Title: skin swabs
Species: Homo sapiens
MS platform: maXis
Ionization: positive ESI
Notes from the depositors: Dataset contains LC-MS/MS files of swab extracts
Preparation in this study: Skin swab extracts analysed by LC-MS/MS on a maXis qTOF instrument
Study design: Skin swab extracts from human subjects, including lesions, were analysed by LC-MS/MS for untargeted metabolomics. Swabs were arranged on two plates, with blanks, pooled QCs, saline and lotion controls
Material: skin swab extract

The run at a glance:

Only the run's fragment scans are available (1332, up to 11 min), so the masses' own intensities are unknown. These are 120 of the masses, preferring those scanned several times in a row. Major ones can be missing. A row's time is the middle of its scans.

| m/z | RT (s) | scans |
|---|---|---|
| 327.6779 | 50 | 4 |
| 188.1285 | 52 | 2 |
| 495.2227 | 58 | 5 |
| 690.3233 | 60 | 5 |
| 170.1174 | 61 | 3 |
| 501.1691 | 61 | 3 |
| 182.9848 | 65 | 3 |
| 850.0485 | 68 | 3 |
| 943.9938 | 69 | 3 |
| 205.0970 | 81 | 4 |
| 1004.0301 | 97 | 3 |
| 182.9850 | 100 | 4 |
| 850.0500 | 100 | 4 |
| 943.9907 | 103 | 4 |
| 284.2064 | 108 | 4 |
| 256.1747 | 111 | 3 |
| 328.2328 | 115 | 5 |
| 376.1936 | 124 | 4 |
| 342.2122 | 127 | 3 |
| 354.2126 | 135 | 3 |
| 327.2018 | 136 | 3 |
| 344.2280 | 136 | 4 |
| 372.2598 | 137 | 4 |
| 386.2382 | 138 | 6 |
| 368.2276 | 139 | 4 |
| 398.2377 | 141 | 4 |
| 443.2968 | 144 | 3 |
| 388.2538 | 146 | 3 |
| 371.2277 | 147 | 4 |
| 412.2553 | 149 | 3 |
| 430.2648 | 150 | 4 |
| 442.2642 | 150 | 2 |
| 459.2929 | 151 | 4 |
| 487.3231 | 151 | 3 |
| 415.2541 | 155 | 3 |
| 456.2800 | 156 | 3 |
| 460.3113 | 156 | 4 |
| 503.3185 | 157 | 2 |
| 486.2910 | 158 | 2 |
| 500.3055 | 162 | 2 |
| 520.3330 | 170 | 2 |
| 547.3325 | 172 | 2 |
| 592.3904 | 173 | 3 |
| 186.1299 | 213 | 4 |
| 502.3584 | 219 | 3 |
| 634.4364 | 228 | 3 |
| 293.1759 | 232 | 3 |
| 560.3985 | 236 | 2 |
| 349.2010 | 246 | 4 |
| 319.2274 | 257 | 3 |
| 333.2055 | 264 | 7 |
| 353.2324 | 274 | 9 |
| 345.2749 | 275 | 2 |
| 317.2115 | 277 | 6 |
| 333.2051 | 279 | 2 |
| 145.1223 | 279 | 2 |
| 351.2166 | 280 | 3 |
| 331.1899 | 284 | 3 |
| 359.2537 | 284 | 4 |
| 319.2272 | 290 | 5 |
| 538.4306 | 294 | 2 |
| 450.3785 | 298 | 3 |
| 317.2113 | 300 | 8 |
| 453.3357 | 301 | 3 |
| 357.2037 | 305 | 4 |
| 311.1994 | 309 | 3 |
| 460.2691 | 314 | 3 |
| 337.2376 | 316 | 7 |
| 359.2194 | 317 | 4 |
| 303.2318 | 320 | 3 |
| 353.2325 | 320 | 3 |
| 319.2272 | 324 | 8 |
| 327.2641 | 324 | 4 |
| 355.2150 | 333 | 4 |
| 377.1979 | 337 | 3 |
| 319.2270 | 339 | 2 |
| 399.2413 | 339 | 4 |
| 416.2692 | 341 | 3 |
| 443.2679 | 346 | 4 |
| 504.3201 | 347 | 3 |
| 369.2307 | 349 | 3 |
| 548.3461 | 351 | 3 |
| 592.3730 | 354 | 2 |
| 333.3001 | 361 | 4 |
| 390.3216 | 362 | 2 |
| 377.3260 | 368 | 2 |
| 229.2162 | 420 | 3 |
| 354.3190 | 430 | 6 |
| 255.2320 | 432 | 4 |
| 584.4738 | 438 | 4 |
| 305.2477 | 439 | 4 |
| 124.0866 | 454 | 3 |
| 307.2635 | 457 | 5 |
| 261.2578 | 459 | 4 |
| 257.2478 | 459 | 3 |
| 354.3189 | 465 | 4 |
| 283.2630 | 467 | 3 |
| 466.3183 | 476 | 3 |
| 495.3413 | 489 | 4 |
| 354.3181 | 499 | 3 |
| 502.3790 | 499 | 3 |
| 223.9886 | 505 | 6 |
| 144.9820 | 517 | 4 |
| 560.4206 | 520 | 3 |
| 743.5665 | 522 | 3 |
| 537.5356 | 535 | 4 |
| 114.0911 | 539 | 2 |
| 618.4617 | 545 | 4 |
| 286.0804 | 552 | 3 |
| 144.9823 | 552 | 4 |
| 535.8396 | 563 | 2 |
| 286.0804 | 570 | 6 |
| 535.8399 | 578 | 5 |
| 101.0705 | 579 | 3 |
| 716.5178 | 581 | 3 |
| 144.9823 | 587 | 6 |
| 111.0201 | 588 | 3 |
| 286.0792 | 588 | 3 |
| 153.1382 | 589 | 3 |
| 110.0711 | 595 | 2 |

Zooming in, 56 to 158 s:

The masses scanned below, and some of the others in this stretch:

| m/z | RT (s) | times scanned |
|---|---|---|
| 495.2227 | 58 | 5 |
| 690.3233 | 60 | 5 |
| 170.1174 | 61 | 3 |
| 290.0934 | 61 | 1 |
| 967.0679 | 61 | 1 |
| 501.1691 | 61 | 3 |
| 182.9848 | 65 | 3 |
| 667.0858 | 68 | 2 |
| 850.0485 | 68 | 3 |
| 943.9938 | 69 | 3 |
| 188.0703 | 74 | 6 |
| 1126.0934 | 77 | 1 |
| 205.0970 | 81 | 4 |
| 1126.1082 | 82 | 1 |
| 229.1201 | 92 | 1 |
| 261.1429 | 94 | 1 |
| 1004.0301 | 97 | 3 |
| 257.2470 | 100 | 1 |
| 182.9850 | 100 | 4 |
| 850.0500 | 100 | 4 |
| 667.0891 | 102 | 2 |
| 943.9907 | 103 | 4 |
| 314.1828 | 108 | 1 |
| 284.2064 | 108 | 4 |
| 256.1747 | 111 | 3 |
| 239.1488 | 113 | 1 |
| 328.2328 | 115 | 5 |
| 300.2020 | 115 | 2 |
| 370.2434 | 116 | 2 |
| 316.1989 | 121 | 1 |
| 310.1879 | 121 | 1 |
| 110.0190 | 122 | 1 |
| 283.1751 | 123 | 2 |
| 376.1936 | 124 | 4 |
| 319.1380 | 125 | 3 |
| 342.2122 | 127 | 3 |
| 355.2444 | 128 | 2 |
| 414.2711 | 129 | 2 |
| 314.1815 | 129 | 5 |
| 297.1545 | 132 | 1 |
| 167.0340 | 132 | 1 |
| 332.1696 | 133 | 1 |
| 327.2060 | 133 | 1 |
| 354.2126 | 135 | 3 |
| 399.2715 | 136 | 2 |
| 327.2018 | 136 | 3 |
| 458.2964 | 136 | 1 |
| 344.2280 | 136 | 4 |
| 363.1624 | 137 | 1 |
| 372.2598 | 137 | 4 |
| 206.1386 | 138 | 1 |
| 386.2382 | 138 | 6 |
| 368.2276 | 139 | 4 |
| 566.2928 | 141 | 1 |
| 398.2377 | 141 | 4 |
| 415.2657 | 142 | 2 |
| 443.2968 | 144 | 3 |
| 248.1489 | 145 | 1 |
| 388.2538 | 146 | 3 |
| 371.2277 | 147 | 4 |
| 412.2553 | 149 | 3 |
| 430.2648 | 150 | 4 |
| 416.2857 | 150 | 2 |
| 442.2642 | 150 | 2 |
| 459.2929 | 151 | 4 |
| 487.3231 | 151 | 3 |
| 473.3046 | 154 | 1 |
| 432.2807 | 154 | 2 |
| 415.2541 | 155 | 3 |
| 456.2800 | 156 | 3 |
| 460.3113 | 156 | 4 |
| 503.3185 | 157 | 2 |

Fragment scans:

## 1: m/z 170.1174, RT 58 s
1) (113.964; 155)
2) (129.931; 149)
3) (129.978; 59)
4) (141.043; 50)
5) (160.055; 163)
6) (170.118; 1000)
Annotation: Tentative composition C9H16NO2+.

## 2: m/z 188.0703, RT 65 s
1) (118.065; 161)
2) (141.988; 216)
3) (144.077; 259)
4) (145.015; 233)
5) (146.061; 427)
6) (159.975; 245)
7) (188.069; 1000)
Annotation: Composition C11H10NO2+; not identified further. (p = 1.00).
Peak formulas, by exact mass:
- 118.065: C8H8N+
- 146.061: C9H8NO+
- 188.069: precursor

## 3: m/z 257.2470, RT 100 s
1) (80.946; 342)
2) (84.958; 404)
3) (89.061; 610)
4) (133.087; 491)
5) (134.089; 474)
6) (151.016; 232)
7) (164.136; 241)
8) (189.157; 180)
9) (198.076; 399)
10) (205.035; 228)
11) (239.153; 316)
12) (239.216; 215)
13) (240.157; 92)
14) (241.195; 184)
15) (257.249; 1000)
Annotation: Tentative composition C16H33O2+. Much of the strong signal is not assigned to this ion.

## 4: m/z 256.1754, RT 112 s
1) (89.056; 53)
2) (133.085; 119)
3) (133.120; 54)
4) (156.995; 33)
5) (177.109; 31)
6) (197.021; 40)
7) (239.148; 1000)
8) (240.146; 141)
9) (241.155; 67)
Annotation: Best structure, with high confidence: pentaethylene glycol, OCCOCCOCCOCCOCCO (C10H22O6, [M+NH4]+). (p = 0.90).
Peak formulas, by exact mass:
- 133.085: C6H13O3+ (piece *CCOCCOCCO)
- 239.148: C10H23O6+
- 240.146: C9H22NO6+
Structure candidates for C10H22O6 [M+NH4]+, most likely first:
- pentaethylene glycol, OCCOCCOCCOCCOCCO (90%)
- something else (10%)

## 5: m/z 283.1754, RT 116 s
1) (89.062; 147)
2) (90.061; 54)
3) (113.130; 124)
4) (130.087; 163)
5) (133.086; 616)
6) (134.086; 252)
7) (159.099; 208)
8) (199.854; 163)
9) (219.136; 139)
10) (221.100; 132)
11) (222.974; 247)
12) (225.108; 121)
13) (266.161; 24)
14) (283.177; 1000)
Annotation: Composition C12H27O7+; not identified further. This scan alone may not settle the call.

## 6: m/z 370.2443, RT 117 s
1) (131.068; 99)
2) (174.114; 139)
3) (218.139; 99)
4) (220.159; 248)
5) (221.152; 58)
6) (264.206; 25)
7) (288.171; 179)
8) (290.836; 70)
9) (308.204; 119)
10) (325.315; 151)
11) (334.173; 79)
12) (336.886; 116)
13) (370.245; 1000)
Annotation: Tentative composition C16H36NO8+. This scan alone may not settle the call.

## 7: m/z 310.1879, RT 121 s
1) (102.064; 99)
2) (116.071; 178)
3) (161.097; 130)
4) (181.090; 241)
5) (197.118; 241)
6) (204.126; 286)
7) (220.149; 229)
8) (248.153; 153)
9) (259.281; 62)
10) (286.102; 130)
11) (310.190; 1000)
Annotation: By mass alone: 116.071 C5H10NO2+.

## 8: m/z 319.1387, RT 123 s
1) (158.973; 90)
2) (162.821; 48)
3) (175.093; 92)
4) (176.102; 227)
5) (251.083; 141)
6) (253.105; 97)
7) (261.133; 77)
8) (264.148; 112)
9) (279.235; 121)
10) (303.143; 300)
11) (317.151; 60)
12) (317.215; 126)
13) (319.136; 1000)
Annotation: Tentative composition C12H24NaO8+. This ion alone may not settle the call.

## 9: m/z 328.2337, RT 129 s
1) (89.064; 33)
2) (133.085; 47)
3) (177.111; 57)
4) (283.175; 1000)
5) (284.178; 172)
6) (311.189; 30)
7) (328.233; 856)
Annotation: [M+NH4]+ of C14H30O7; best candidate, uncertain: CCOCCOCCOCCOCCOCCOCCO. (p = 0.57). Likely class: Organooxygen compounds. This scan alone may not settle the call.
Peak formulas, by exact mass:
- 133.085: C6H13O3+
- 177.111: C8H17O4+
- 283.175: C12H27O7+
- 328.233: precursor
Structure candidates for C14H30O7 [M+NH4]+, most likely first:
- CCOCCOCCOCCOCCOCCOCCO (57%)
- something else (43%)

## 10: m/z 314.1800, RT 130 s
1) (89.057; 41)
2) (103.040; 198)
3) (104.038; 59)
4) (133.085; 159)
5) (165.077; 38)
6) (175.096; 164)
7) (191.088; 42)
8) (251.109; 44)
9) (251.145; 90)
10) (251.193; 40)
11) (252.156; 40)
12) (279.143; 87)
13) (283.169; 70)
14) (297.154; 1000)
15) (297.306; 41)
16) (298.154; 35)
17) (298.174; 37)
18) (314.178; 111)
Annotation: Likely formula C12H24O8 ([M+NH4]+, ion C12H28NO8+). This scan alone may not settle the call. (p = 0.90).
Peak formulas, by exact mass:
- 103.040: C4H7O3+
- 133.085: C6H13O3+
- 279.143: C12H23O7+
- 297.154: C12H25O8+
- 314.178: precursor

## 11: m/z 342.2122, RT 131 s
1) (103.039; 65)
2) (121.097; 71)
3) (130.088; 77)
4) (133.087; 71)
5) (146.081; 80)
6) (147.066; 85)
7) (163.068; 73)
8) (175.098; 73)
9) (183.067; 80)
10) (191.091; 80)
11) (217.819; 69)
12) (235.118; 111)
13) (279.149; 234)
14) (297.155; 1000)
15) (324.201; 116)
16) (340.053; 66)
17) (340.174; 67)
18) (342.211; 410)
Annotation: Losses from the precursor: H2O to 324.201, C2H7N to 297.155.

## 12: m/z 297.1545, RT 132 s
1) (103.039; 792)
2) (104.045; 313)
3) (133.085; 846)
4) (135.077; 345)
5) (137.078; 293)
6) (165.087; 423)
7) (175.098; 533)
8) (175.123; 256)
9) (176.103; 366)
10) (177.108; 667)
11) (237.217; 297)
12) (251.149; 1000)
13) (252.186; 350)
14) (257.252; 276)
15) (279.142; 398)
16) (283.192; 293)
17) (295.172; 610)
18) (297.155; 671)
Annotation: Comes out with scan 10, and together they fit one molecule, C12H24O8, as [M+NH4]+ there and [M+H]+ here. Without that clue: Ranked ion formulas (unconfirmed): C13H21N4O4+ 0.25. Losses from the precursor: H2O to 279.142, CH2O2 to 251.149.

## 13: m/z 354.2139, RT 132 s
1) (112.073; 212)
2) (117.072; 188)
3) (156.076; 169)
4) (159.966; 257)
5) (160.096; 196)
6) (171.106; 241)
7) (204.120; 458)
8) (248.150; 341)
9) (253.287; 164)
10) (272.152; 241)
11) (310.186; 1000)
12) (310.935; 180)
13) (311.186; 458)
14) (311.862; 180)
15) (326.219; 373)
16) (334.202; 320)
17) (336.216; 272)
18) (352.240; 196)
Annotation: Composition C15H32NO8+; not identified further. This scan alone may not settle the call.

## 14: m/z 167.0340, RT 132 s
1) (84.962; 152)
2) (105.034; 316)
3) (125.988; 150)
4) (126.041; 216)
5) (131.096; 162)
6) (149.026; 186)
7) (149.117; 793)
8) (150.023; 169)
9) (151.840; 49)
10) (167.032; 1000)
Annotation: Likely formula C8H6O4 ([M+H]+, ion C8H7O4+).

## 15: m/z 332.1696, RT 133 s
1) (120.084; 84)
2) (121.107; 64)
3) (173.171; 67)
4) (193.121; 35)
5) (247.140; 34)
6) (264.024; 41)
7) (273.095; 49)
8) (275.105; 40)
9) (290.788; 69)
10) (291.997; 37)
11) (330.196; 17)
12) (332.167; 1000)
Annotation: Tentative composition C13H27NNaO7+. This ion alone may not settle the call.

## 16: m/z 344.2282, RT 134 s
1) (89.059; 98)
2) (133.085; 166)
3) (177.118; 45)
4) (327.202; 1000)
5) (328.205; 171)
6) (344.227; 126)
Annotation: Best structure, with high confidence: heptaethylene glycol, OCCOCCOCCOCCOCCOCCOCCO (C14H30O8, [M+NH4]+). (p = 0.95).
Peak formulas, by exact mass:
- 89.059: C4H9O2+ (piece *CCOCCO)
- 133.085: C6H13O3+ (piece *CCOCCOCCO)
- 327.202: C14H31O8+
- 344.227: precursor
Structure candidates for C14H30O8 [M+NH4]+, most likely first:
- heptaethylene glycol, OCCOCCOCCOCCOCCOCCOCCO (95%)
- something else (5%)

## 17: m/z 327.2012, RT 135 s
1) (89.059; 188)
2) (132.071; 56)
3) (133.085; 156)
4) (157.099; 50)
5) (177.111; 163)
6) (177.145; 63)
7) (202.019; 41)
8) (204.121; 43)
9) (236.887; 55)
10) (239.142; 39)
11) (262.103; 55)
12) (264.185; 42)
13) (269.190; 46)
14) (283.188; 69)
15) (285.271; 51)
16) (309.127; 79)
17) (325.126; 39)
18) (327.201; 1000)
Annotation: Comes out with scan 16, and together they fit one molecule, C14H30O8, as [M+NH4]+ there and [M+H]+ here. [M+H]+ of C14H30O8; a weak lead is heptaethylene glycol, OCCOCCOCCOCCOCCOCCOCCO or something close to it.

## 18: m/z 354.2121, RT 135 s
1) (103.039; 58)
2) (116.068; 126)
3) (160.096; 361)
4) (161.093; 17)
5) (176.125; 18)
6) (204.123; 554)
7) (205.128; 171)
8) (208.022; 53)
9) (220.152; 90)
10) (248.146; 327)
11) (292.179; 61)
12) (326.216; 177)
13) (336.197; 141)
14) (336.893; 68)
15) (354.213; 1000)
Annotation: Likely formula C15H31NO8 ([M+H]+, ion C15H32NO8+). (p = 0.94).
Peak formulas, by exact mass:
- 103.039: C4H7O3+
- 160.096: C7H14NO3+
- 204.123: C9H18NO4+
- 220.152: C10H22NO4+
- 248.146: C11H22NO5+
- 326.216: C14H32NO7+
- 354.213: precursor

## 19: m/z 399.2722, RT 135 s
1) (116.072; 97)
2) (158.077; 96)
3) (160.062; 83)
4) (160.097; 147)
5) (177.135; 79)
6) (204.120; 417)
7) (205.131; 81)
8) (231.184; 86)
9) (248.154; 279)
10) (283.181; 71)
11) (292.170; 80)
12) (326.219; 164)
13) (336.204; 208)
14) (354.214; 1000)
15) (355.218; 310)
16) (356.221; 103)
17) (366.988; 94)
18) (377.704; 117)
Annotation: Losses from the precursor: C2H7N to 354.214. By mass alone: 116.072 C5H10NO2+.

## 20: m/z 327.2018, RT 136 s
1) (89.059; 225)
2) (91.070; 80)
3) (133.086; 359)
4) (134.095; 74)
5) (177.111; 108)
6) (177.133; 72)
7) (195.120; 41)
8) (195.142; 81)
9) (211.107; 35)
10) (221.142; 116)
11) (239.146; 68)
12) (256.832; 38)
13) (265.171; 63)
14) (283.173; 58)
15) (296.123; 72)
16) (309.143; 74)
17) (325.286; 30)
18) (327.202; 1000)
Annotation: Appears at about the same time as scan 16, and the two masses fit one molecule, C14H30O8, as [M+NH4]+ there and [M+H]+ here. Best structure, with high confidence: heptaethylene glycol, OCCOCCOCCOCCOCCOCCOCCO (C14H30O8, [M+H]+). (p = 0.95).
Peak formulas, by exact mass:
- 89.059: C4H9O2+ (piece *CCOCCO)
- 133.086: C6H13O3+ (piece *CCOCCOCCO)
- 177.111: C8H17O4+ (piece *CCOCCOCCOCCO)
- 239.146: C10H23O6+ (piece *OCCOCCOCCOCCOCCO)
- 283.173: C12H27O7+
- 327.202: precursor
Structure candidates for C14H30O8 [M+H]+, most likely first:
- heptaethylene glycol, OCCOCCOCCOCCOCCOCCOCCO (95%)
- something else (5%)

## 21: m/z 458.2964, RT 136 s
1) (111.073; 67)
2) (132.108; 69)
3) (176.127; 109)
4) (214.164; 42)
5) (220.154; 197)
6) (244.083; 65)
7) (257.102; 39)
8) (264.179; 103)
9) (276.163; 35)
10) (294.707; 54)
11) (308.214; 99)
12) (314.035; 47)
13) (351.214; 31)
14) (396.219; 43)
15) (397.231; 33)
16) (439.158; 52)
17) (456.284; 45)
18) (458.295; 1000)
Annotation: Tentative composition C20H44NO10+. This scan alone may not settle the call.

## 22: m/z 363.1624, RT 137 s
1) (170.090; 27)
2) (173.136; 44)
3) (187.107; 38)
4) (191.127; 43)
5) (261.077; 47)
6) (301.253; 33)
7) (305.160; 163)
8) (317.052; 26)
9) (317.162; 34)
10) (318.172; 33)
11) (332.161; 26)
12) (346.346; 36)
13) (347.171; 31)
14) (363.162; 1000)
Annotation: Tentative composition C15H24N4NaO5+. This ion alone may not settle the call. (p = 0.74).
Peak formulas, by exact mass:
- 170.090: C5H13N3NaO2+
- 317.162: C14H22N4NaO3+
- 363.162: precursor

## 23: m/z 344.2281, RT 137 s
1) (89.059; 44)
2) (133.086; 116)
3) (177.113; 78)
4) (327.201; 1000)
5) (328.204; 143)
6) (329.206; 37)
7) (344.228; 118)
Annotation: Best structure, with high confidence: heptaethylene glycol, OCCOCCOCCOCCOCCOCCOCCO (C14H30O8, [M+NH4]+). (p = 0.97).
Peak formulas, by exact mass:
- 89.059: C4H9O2+ (piece *CCOCCO)
- 133.086: C6H13O3+ (piece *CCOCCOCCO)
- 177.113: C8H17O4+ (piece *CCOCCOCCOCCO)
- 327.201: C14H31O8+
- 344.228: precursor
Structure candidates for C14H30O8 [M+NH4]+, most likely first:
- heptaethylene glycol, OCCOCCOCCOCCOCCOCCOCCO (97%)
- something else (3%)

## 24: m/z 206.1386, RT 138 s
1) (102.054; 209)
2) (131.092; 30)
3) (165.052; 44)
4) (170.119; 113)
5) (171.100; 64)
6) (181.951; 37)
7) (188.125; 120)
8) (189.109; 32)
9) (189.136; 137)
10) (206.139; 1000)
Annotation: [M+H]+ of C9H19NO4; a weak lead is Dexpanthenol, CC(C)(CO)C(O)C(=O)NCCCO or something close to it. This scan alone may not settle the call. (p = 0.62).
Peak formulas, by exact mass:
- 102.054: C4H8NO2+
- 171.100: C9H15O3+
- 206.139: precursor
Structure candidates for C9H19NO4 [M+H]+, most likely first:
- Dexpanthenol, CC(C)(CO)C(O)C(=O)NCCCO (45%)
- CC(NCCCCCC(=O)O)C(O)O (13%)
- CCCC(O)C1NC(CO)C(O)C1O (5%)
- something else (37%)

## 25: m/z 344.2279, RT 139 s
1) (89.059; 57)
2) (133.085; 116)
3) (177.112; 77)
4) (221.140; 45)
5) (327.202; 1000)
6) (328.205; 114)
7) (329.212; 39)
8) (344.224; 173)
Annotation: Best structure, with high confidence: heptaethylene glycol, OCCOCCOCCOCCOCCOCCOCCO (C14H30O8, [M+NH4]+). (p = 0.96).
Peak formulas, by exact mass:
- 89.059: C4H9O2+ (piece *CCOCCO)
- 133.085: C6H13O3+ (piece *CCOCCOCCO)
- 177.112: C8H17O4+ (piece *CCOCCOCCOCCO)
- 327.202: C14H31O8+
- 344.224: precursor
Structure candidates for C14H30O8 [M+NH4]+, most likely first:
- heptaethylene glycol, OCCOCCOCCOCCOCCOCCOCCO (96%)
- something else (4%)

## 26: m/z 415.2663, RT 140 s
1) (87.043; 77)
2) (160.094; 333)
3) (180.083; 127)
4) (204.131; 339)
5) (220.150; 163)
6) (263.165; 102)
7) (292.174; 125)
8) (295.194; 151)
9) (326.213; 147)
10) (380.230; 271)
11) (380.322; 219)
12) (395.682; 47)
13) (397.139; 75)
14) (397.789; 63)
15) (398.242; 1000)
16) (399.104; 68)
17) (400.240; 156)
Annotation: Composition C17H39N2O9+; not identified further. This ion alone may not settle the call. (p = 0.90).
Peak formulas, by exact mass:
- 87.043: C4H7O2+
- 326.213: C14H32NO7+
- 380.230: C17H34NO8+
- 398.242: C17H36NO9+

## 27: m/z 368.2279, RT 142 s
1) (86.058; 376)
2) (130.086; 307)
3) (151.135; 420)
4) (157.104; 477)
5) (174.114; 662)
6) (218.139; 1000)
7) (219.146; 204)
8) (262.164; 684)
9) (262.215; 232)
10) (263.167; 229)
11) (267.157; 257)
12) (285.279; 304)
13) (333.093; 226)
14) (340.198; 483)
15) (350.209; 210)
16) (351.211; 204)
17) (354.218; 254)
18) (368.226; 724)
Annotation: [M+CH3CN+H]+ of C14H30O8; a weak lead is heptaethylene glycol, OCCOCCOCCOCCOCCOCCOCCO or something close to it. This ion alone may not settle the call. (p = 0.50).
Peak formulas, by exact mass:
- 130.086: C6H12NO2+
- 174.114: C8H16NO3+
- 218.139: C10H20NO4+
- 262.164: C12H24NO5+
- 267.157: C15H23O4+
- 340.198: C14H30NO8+
- 368.226: precursor

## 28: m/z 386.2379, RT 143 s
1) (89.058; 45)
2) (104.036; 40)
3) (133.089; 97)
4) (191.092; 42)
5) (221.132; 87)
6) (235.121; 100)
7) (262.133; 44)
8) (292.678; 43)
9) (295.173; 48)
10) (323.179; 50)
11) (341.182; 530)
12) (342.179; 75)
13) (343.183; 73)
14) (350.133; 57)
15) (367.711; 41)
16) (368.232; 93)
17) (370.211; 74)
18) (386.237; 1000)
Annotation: Tentative composition C20H33N3NaO3+. This scan alone may not settle the call. (p = 0.69).
Peak formulas, by exact mass:
- 341.182: C18H26N2NaO3+
- 342.179: C17H25N3NaO3+
- 368.232: C20H31N3NaO2+
- 370.211: C19H29N3NaO3+
- 386.237: precursor

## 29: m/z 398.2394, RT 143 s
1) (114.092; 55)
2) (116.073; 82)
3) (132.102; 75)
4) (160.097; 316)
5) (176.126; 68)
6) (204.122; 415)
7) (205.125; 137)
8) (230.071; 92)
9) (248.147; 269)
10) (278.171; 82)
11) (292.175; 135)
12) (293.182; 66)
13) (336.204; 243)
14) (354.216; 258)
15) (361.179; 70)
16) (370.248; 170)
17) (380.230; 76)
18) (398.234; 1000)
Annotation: Likely formula C17H35NO9 ([M+H]+, ion C17H36NO9+). This scan alone may not settle the call. (p = 0.88).
Peak formulas, by exact mass:
- 114.092: C6H12NO+
- 132.102: C6H14NO2+
- 160.097: C7H14NO3+
- 204.122: C9H18NO4+
- 248.147: C11H22NO5+
- 292.175: C13H26NO6+
- 336.204: C15H30NO7+
- 380.230: C17H34NO8+
- 398.234: precursor
Structure candidates for C17H35NO9 [M+H]+, most likely first:
- O=CN(CCOCCOCCOCCO)CCOCCOCCOCCO (in silico) (10%)
- something else (90%)

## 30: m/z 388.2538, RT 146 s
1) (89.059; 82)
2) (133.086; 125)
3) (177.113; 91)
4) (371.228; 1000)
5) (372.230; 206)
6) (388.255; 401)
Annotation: [M+NH4]+ of C16H34O9, probably Octaethylene glycol, OCCOCCOCCOCCOCCOCCOCCOCCO. (p = 0.89).
Peak formulas, by exact mass:
- 89.059: C4H9O2+ (piece *CCOCCO)
- 133.086: C6H13O3+ (piece *CCOCCOCCO)
- 177.113: C8H17O4+ (piece *CCOCCOCCOCCO)
- 371.228: C16H35O9+
- 388.255: precursor
Structure candidates for C16H34O9 [M+NH4]+, most likely first:
- Octaethylene glycol, OCCOCCOCCOCCOCCOCCOCCOCCO (89%)
- something else (11%)

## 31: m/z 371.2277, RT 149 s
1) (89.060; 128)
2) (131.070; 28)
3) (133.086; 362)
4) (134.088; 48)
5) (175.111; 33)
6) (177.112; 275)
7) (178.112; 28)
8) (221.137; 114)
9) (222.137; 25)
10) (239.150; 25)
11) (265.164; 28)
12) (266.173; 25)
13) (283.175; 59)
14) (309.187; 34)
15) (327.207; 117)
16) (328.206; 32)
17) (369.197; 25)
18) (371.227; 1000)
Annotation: Comes out with scan 30, and the two masses fit one molecule, C16H34O9, as [M+NH4]+ there and [M+H]+ here. So this ion is probably C16H35O9+.
Peak formulas, by exact mass:
- 89.060: C4H9O2+
- 131.070: C6H11O3+
- 133.086: C6H13O3+
- 175.111: C12H15O+
- 177.112: C8H17O4+
- 221.137: C10H21O5+
- 239.150: C10H23O6+
- 265.164: C12H25O6+
- 283.175: C12H27O7+
- 309.187: C14H29O7+
- 371.227: precursor

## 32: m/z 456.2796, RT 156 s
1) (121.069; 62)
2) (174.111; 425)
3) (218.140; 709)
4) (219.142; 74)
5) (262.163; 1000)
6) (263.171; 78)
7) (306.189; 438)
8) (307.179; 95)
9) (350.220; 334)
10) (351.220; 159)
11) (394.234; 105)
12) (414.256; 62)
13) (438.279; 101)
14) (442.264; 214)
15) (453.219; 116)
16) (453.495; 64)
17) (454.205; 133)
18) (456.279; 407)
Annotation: Composition C20H42NO10+; not identified further. This ion alone may not settle the call. (p = 0.91).
Peak formulas, by exact mass:
- 174.111: C8H16NO3+
- 218.140: C10H20NO4+
- 262.163: C12H24NO5+
- 306.189: C14H28NO6+
- 350.220: C16H32NO7+
- 442.264: C19H40NO10+
- 456.279: precursor

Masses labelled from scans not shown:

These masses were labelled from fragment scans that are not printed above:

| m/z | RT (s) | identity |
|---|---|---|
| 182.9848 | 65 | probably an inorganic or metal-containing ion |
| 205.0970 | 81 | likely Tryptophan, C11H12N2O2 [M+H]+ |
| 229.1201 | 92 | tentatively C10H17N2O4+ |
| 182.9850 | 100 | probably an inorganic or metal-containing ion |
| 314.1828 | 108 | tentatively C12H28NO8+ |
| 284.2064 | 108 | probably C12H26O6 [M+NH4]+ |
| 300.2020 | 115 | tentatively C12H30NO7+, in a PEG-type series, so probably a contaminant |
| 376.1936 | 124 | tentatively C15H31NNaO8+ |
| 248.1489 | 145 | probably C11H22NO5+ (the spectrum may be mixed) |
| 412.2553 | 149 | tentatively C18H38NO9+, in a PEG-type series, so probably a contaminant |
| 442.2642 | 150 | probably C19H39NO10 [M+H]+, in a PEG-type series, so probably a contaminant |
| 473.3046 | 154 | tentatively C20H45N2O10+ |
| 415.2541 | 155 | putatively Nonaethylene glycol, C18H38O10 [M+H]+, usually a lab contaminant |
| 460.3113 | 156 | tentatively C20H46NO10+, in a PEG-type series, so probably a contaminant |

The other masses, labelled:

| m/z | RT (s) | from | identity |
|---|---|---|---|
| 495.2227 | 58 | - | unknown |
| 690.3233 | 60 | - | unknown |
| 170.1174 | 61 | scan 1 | tentatively C9H16NO2+ |
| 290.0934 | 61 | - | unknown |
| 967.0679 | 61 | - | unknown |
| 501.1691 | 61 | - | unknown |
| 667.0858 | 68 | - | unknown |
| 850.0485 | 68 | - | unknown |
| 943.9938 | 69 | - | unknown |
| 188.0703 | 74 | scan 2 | C11H10NO2+ |
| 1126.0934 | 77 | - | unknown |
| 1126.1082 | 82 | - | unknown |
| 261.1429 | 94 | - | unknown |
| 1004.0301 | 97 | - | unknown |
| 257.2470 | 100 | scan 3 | tentatively C16H33O2+ (the spectrum may be mixed) |
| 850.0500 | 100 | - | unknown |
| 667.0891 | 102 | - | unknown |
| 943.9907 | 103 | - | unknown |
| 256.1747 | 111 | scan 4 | pentaethylene glycol, C10H22O6 [M+NH4]+, usually a lab contaminant |
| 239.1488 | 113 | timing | probably [M+H]+ of the molecule that gives 256.1747 (pentaethylene glycol), usually a lab contaminant |
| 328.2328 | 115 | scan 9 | tentatively CCOCCOCCOCCOCCOCCOCCO, C14H30O7 [M+NH4]+, usually a lab contaminant |
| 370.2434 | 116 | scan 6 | tentatively C16H36NO8+ |
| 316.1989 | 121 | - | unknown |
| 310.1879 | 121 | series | probably a PEG-type polymer or detergent, in a series with steps of C2H4O |
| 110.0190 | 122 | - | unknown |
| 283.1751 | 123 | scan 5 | probably C12H27O7+, in a PEG-type series, so probably a contaminant |
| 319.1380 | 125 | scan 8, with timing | probably [M+Na]+ of the molecule that gives 314.1815 (C12H24O8) |
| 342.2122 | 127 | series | probably a PEG-type polymer or detergent, in a series with steps of C2H4O |
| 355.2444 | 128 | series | probably a PEG-type polymer or detergent, in a series with steps of C2H4O |
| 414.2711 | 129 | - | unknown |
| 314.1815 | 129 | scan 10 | probably C12H24O8 [M+NH4]+ |
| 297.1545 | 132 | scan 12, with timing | probably [M+H]+ of the molecule that gives 314.1815 (C12H24O8) |
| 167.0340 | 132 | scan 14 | probably C8H6O4 [M+H]+ |
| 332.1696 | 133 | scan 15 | tentatively C13H27NNaO7+ |
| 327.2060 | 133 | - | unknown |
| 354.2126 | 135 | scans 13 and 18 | probably C15H31NO8 [M+H]+, in a PEG-type series, so probably a contaminant |
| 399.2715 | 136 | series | probably a PEG-type polymer or detergent, in a series with steps of C2H4O |
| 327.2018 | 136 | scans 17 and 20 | heptaethylene glycol, C14H30O8 [M+H]+, usually a lab contaminant |
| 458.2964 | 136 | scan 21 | tentatively C20H44NO10+ |
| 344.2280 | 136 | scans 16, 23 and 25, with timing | probably [M+NH4]+ of the molecule that gives 327.2018 (heptaethylene glycol), usually a lab contaminant |
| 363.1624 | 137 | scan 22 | tentatively C15H24N4NaO5+ |
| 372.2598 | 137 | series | probably a PEG-type polymer or detergent, in a series with steps of C2H4O |
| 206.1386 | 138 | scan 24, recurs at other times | tentatively Dexpanthenol or an isomer, C9H19NO4 [M+H]+ (perhaps background, or a peak's tail) |
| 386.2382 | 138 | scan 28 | tentatively C20H33N3NaO3+ |
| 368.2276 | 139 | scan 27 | tentatively heptaethylene glycol or an isomer, C14H30O8 [M+CH3CN+H]+, usually a lab contaminant |
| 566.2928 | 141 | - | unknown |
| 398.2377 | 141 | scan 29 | probably C17H35NO9 [M+H]+, in a PEG-type series, so probably a contaminant |
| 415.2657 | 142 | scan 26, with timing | probably [M+NH4]+ of the molecule that gives 398.2377 (C17H35NO9), in a PEG-type series, so probably a contaminant |
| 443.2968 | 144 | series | probably a PEG-type polymer or detergent, in a series with steps of C2H4O |
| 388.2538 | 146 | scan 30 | likely Octaethylene glycol, C16H34O9 [M+NH4]+, usually a lab contaminant |
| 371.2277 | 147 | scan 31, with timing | probably [M+H]+ of the molecule that gives 388.2538 (likely Octaethylene glycol), usually a lab contaminant |
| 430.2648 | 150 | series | probably a PEG-type polymer or detergent, in a series with steps of C2H4O |
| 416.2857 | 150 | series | probably a PEG-type polymer or detergent, in a series with steps of C2H4O |
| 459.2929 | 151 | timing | probably [M+NH4]+ of the molecule that gives 442.2642 (C19H39NO10), in a PEG-type series, so probably a contaminant |
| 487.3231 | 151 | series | probably a PEG-type polymer or detergent, in a series with steps of C2H4O |
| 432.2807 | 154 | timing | probably [M+NH4]+ of the molecule that gives 415.2541 (putatively Nonaethylene glycol), usually a lab contaminant |
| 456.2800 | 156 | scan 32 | probably C20H42NO10+, in a PEG-type series, so probably a contaminant |
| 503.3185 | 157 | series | probably a PEG-type polymer or detergent, in a series with steps of C2H4O |

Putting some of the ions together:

- At 111 s, 2 masses probably come from one molecule, pentaethylene glycol (C10H22O6), usually a lab contaminant: 256.1747 [M+NH4]+ and 239.1488 [M+H]+.
- At 129 s, 3 masses probably come from one molecule, C12H24O8: 314.1815 [M+NH4]+, 297.1545 [M+H]+ and 319.1380 [M+Na]+.
- At 136 s, 2 masses probably come from one molecule, heptaethylene glycol (C14H30O8), usually a lab contaminant: 327.2018 [M+H]+ and 344.2280 [M+NH4]+.
- At 141 s, 2 masses probably come from one molecule, C17H35NO9, in a PEG-type series, so probably a contaminant: 398.2377 [M+H]+ and 415.2657 [M+NH4]+.
- At 146 s, 2 masses probably come from one molecule, likely Octaethylene glycol (C16H34O9), usually a lab contaminant: 388.2538 [M+NH4]+ and 371.2277 [M+H]+.
- At 150 s, 2 masses probably come from one molecule, C19H39NO10, in a PEG-type series, so probably a contaminant: 442.2642 [M+H]+ and 459.2929 [M+NH4]+.
- At 155 s, 2 masses probably come from one molecule, putatively Nonaethylene glycol (C18H38O10), usually a lab contaminant: 415.2541 [M+H]+ and 432.2807 [M+NH4]+.